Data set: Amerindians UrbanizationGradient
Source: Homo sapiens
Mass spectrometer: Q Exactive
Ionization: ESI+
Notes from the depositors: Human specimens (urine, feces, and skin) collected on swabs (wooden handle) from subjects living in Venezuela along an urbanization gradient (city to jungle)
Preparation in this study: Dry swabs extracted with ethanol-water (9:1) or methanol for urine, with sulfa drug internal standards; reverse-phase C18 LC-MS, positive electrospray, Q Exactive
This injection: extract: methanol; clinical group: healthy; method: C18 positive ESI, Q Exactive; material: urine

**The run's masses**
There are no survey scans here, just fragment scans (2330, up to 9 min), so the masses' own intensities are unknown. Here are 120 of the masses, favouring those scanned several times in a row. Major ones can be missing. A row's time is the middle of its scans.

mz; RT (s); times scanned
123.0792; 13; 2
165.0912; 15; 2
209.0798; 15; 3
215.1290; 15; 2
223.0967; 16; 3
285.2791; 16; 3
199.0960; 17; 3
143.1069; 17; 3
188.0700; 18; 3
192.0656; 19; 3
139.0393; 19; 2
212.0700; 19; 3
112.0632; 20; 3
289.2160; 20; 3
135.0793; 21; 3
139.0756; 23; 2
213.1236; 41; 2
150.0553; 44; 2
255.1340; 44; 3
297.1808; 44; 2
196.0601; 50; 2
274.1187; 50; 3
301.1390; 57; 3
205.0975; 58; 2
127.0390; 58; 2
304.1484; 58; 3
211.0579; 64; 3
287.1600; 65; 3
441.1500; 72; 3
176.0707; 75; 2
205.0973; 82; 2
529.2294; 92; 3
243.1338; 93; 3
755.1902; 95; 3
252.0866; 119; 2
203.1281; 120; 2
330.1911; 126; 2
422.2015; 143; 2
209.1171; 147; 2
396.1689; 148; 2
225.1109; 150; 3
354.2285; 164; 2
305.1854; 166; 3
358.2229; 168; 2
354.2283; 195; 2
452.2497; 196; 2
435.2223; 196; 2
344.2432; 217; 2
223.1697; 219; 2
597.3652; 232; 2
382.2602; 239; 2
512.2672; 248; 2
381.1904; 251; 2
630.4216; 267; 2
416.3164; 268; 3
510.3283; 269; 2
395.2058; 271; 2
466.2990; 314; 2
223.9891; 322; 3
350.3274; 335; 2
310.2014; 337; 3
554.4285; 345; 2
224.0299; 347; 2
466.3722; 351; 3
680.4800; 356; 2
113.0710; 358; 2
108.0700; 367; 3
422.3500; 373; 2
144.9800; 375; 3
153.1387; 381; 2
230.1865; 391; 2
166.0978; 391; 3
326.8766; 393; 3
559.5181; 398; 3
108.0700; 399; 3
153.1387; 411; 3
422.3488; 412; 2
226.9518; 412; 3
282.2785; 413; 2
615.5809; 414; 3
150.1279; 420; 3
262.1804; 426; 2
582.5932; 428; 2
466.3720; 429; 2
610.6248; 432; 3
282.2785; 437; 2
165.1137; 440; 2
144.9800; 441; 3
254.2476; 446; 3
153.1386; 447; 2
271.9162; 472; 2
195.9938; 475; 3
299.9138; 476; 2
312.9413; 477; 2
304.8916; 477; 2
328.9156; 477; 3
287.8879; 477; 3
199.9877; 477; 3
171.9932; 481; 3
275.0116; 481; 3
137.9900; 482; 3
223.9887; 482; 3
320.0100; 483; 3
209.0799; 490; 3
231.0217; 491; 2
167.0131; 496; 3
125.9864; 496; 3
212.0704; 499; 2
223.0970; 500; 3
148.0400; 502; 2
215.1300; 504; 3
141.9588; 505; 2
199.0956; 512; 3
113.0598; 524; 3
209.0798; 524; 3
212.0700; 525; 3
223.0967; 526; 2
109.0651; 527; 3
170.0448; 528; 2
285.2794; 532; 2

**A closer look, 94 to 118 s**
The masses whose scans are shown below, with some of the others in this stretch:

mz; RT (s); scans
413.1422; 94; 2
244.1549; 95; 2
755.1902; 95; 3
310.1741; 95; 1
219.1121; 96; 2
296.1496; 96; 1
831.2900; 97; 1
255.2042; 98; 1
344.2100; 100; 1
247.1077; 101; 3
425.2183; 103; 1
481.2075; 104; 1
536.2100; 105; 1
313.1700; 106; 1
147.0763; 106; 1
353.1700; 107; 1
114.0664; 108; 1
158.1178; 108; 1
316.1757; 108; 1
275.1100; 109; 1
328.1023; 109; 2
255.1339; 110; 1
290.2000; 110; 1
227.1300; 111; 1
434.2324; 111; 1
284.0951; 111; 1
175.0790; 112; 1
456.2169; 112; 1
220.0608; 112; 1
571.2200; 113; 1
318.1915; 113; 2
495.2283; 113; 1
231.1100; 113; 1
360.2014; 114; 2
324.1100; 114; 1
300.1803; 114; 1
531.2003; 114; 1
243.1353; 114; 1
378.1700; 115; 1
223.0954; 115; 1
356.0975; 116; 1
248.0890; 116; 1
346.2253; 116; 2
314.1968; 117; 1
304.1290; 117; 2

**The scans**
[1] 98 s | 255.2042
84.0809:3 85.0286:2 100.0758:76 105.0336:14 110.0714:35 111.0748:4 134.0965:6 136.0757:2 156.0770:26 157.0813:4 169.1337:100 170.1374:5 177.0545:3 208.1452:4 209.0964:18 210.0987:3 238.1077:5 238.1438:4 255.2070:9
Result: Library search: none. Formula: undetermined.

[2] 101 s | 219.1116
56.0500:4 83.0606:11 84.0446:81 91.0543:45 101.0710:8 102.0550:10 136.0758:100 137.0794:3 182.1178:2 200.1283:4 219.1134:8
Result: C12H15N2O2+; most likely C12H14N2O2 as [M+H]+. No structure assigned.
Annotated peaks:
- 56.0500 C3H6N+
- 83.0606 C4H7N2+
- 84.0446 C4H6NO+
- 91.0543 C7H7+
- 101.0710 C4H9N2O+
- 102.0550 C4H8NO2+
- 136.0758 C8H10NO+
- 219.1134 precursor

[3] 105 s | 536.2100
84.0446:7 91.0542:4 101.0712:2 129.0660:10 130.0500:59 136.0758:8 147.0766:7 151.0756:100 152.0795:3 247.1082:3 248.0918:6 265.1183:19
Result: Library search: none. Formula candidates: C21H34N3O13+ 0.15. Low-mass fragments fit 147.0766 C5H11N2O3+, 136.0758 C8H10NO+, 130.0500 C5H8NO3+, 129.0660 C5H9N2O2+, 84.0446 C4H6NO+.

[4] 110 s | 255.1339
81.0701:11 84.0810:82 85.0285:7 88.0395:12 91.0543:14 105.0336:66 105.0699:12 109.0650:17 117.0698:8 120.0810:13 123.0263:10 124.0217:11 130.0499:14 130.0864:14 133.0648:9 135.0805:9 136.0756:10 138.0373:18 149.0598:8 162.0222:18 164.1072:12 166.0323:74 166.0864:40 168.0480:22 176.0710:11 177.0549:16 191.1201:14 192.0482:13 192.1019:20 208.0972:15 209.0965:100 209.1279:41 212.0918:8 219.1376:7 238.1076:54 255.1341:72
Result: Ion formula C12H19N2O4+; adduct and structure open. Likely class: Carboxylic acids and derivatives.
Annotated peaks:
- 81.0701 C6H9+
- 84.0810 C5H10N+
- 85.0285 C4H5O2+
- 88.0395 C3H6NO2+
- 91.0543 C7H7+
- 105.0336 C7H5O+
- 105.0699 C8H9+
- 109.0650 C7H9O+
- 117.0698 C9H9+
- 120.0810 C8H10N+
- 130.0499 C5H8NO3+
- 130.0864 C6H12NO2+
- 133.0648 C9H9O+
- 135.0805 C9H11O+
- 136.0756 C8H10NO+
- 149.0598 C9H9O2+
- 164.1072 C10H14NO+
- 166.0864 C9H12NO2+
- 176.0710 C10H10NO2+
- 177.0549 C10H9O3+
- 192.1019 C11H14NO2+
- 208.0972 C11H14NO3+
- 209.1279 C11H17N2O2+
- 212.0918 C10H14NO4+
- 238.1076 C12H16NO4+
- 255.1341 precursor

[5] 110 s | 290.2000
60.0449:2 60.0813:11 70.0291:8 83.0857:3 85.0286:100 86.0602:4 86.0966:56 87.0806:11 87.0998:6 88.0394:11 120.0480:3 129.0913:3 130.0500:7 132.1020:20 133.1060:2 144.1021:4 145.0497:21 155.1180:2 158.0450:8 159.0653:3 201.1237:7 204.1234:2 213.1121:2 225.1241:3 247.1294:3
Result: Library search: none. Formula: undetermined. Low-mass fragments fit 88.0394 C3H6NO2+, 87.0806 C5H11O+, 86.0966 C5H12N+, 85.0286 C4H5O2+, 70.0291 C3H4NO+, 60.0813 C3H10N+. Commonly read as 86.0966 (leucine or isoleucine immonium), 85.0286 (the acylcarnitine marker), though other structures fit.

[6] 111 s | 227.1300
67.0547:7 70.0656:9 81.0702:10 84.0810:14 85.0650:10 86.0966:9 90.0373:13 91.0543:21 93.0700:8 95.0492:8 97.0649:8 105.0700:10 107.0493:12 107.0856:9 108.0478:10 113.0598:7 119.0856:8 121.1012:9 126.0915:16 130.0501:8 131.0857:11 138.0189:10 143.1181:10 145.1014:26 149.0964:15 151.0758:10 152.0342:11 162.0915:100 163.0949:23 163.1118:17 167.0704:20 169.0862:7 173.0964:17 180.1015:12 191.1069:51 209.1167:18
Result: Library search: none. Formula: undetermined. Low-mass fragments fit 149.0964 C10H13O+, 121.1012 C9H13+, 119.0856 C9H11+, 107.0856 C8H11+, 105.0700 C8H9+, 93.0700 C7H9+, 91.0543 C7H7+, 86.0966 C5H12N+, 84.0810 C5H10N+, 81.0702 C6H9+, 70.0656 C4H8N+, 67.0547 C5H7+. Commonly read as 91.0543 (benzyl or tropylium), though other structures fit.

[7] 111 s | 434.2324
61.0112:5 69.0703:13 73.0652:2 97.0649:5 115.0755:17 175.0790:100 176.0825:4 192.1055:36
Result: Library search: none. Formula candidates: C19H36N3O6S+ 0.62. If right, neutral C19H35N3O6S, [M+H]+. Under C19H36N3O6S+: fragment formulas: 192.1055 C8H18NO2S+, 175.0790 C8H15O2S+, 115.0755 C6H11O2+, 97.0649 C6H9O+, 69.0703 C5H9+, 61.0112 C2H5S+.

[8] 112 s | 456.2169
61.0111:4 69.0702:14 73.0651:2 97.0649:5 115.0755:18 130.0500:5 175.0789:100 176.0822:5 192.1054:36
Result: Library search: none. Formula candidates: C21H34N3O6S+ 0.68. If right, neutral C21H33N3O6S, [M+H]+. Under C21H34N3O6S+: assigned ions: 192.1054 C8H18NO2S+, 175.0789 C8H15O2S+, 130.0500 C5H8NO3+, 115.0755 C6H11O2+, 97.0649 C6H9O+, 69.0702 C5H9+, 61.0111 C2H5S+.

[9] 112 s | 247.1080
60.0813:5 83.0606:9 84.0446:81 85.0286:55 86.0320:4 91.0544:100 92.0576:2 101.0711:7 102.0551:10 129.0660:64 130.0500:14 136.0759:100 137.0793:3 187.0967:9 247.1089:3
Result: [M+H-H2O]+ of C13H16N2O4, probably Phenylacetylglutamine, NC(=O)CCC(NC(=O)Cc1ccccc1)C(=O)O. Likely class: Carboxylic acids and derivatives.
Structure candidates, most likely first:
- Phenylacetylglutamine, NC(=O)CCC(NC(=O)Cc1ccccc1)C(=O)O as [M+H-H2O]+ (90%)
- Antineoplaston A10, O=C1CCC(NC(=O)Cc2ccccc2)C(=O)N1 as [M+H]+ (7%)
- other (3%)
Annotated peaks:
- 60.0813 C3H10N+
- 83.0606 C4H7N2+
- 84.0446 C4H6NO+
- 85.0286 C4H5O2+
- 91.0544 C7H7+ benzyl/tropylium
- 101.0711 C4H9N2O+
- 102.0551 C4H8NO2+
- 129.0660 C5H9N2O2+
- 130.0500 C5H8NO3+ (piece *C(CCC(N)=O)C(=O)O)
- 136.0759 C8H10NO+ (piece *NC(=O)Cc1ccccc1)
- 247.1089 precursor

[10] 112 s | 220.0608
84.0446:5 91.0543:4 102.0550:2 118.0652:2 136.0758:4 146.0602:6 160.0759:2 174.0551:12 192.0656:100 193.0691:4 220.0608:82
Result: Tentatively 4-hydroxy-8-methoxyquinoline-2-carboxylic acid, COc1cccc2c(O)cc(C(=O)O)nc12 (C11H9NO4, [M+H]+). Likely class: Quinolines and derivatives.
Structure candidates for C11H9NO4 [M+H]+, most likely first:
- 4-hydroxy-8-methoxyquinoline-2-carboxylic acid, COc1cccc2c(O)cc(C(=O)O)nc12 (56%)
- other (44%)
Annotated peaks:
- 84.0446 C4H6NO+
- 146.0602 C9H8NO+
- 174.0551 C10H8NO2+
- 192.0656 C10H10NO3+
- 220.0608 precursor

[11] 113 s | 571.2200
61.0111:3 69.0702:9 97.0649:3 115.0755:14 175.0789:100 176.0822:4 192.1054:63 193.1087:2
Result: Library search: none. Formula: undetermined. Low-mass fragments fit 115.0755 C6H11O2+, 69.0702 C5H9+.

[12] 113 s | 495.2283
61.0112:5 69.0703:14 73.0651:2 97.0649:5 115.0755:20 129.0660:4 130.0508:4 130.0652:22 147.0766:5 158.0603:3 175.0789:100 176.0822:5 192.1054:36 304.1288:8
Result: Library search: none. Formula: undetermined. Low-mass fragments fit 130.0652 C9H8N+, 115.0755 C6H11O2+, 97.0649 C6H9O+, 69.0703 C5H9+. Commonly read as 130.0652 (indole methylene), though other structures fit.

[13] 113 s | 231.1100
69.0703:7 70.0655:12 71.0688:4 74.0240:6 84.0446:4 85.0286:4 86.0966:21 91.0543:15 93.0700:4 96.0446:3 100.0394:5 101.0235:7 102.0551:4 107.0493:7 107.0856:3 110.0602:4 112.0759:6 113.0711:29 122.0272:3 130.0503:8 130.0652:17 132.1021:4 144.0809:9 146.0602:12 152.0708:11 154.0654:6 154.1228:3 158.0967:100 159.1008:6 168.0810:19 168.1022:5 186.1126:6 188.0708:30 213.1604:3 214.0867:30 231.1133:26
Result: C13H15N2O2+; most likely C13H14N2O2 as [M+H]+. No structure assigned.
Annotated peaks:
- 69.0703 C5H9+
- 70.0655 C4H8N+
- 74.0240 C2H4NO2+
- 91.0543 C7H7+
- 100.0394 C4H6NO2+
- 107.0493 C7H7O+
- 110.0602 C6H8NO+
- 112.0759 C6H10NO+
- 113.0711 C5H9N2O+
- 130.0652 C9H8N+
- 144.0809 C10H10N+
- 146.0602 C9H8NO+
- 152.0708 C8H10NO2+
- 154.0654 C11H8N+
- 158.0967 C11H12N+
- 168.0810 C12H10N+
- 188.0708 C11H10NO2+
- 214.0867 C13H12NO2+
- 231.1133 precursor

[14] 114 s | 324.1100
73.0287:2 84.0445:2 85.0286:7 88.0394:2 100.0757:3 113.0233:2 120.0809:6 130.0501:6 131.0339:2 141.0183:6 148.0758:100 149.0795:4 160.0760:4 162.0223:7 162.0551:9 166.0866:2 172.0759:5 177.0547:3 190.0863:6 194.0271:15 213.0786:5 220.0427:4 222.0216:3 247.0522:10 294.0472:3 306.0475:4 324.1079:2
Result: C15H18NO7+; most likely C15H17NO7 as [M+H]+. No structure assigned.
Annotated peaks:
- 85.0286 C4H5O2+
- 120.0809 C8H10N+
- 130.0501 C5H8NO3+
- 141.0183 C6H5O4+
- 148.0758 C9H10NO+
- 162.0551 C9H8NO2+
- 172.0759 C11H10NO+
- 190.0863 C11H12NO2+
- 324.1079 precursor

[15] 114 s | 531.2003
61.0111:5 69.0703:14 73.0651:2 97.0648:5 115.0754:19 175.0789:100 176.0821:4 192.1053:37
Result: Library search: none. Formula: undetermined. Low-mass fragments fit 115.0754 C6H11O2+, 97.0648 C6H9O+, 69.0703 C5H9+.

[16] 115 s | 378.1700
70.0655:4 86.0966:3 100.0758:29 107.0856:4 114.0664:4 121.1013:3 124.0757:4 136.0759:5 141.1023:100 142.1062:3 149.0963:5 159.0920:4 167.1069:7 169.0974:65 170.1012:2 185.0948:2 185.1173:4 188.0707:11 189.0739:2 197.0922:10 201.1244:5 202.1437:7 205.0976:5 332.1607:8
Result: C15H28N3O6S+; most likely C15H27N3O6S as [M+H]+. No structure assigned. This scan alone may not settle the call.
Annotated peaks:
- 70.0655 C4H8N+
- 100.0758 C5H10NO+
- 107.0856 C8H11+
- 114.0664 C4H8N3O+
- 136.0759 C8H10NO+
- 141.1023 C7H13N2O+
- 149.0963 C10H13O+
- 159.0920 C10H11N2+
- 167.1069 C10H15O2+
- 169.0974 C8H13N2O2+
- 188.0707 C11H10NO2+
- 197.0922 C9H13N2O3+
- 201.1244 C9H17N2O3+
- 202.1437 C10H20NO3+
- 205.0976 C11H13N2O2+

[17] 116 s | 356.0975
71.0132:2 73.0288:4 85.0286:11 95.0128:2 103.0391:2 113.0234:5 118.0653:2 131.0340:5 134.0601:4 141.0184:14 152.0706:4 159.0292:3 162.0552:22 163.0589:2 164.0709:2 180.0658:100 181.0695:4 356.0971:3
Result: Ion formula C15H18NO9+; adduct and structure open. Likely class: Organooxygen compounds.
Annotated peaks:
- 73.0288 C3H5O2+
- 85.0286 C4H5O2+
- 113.0234 C5H5O3+
- 131.0340 C5H7O4+
- 141.0184 C6H5O4+
- 162.0552 C9H8NO2+
- 180.0658 C9H10NO3+
- 356.0971 precursor

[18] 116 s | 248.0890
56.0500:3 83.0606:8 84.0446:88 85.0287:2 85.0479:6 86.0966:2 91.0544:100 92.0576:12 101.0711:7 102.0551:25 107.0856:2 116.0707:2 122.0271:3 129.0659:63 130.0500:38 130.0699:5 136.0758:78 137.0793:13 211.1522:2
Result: Ion formula probably C11H15NNaO4+. This ion alone may not settle the call.
Annotated peaks:
- 84.0446 C4H6NO+
- 91.0544 C7H7+
- 102.0551 C4H8NO2+
- 130.0500 C5H8NO3+
- 136.0758 C8H10NO+

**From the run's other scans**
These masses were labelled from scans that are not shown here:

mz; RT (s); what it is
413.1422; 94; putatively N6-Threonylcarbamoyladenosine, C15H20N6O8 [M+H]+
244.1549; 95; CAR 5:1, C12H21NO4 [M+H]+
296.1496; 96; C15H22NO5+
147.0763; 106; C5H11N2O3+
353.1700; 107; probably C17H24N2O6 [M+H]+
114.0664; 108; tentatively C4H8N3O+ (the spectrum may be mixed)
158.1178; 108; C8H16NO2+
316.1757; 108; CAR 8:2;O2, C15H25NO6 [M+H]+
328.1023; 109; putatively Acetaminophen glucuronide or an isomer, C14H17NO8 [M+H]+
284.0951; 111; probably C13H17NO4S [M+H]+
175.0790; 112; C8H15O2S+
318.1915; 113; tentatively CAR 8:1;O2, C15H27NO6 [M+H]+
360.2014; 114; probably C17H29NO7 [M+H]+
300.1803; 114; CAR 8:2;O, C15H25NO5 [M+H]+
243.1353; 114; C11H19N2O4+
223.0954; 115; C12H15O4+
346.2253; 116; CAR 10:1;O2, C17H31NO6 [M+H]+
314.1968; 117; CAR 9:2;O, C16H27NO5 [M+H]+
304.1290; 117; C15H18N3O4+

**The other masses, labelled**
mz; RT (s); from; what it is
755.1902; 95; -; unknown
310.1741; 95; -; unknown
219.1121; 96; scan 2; probably C12H14N2O2 [M+H]+
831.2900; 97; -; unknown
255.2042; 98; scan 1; unknown
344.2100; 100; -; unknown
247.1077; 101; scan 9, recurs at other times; likely Phenylacetylglutamine, C13H16N2O4 [M+H-H2O]+ (perhaps background, or a peak's tail)
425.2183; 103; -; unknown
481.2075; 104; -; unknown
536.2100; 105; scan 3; unknown
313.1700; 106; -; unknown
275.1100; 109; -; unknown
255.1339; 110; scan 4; C12H19N2O4+
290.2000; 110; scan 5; unknown
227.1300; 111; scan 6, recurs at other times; unknown (perhaps background, or a peak's tail)
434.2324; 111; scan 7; unknown
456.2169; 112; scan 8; unknown
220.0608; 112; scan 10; tentatively 4-hydroxy-8-methoxyquinoline-2-carboxylic acid, C11H9NO4 [M+H]+
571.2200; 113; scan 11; unknown
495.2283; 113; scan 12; unknown
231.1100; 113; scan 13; probably C13H14N2O2 [M+H]+
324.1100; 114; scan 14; probably C15H17NO7 [M+H]+
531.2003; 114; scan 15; unknown
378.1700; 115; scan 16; probably C15H27N3O6S [M+H]+
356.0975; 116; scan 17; C15H18NO9+
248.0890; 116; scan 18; tentatively C11H15NNaO4+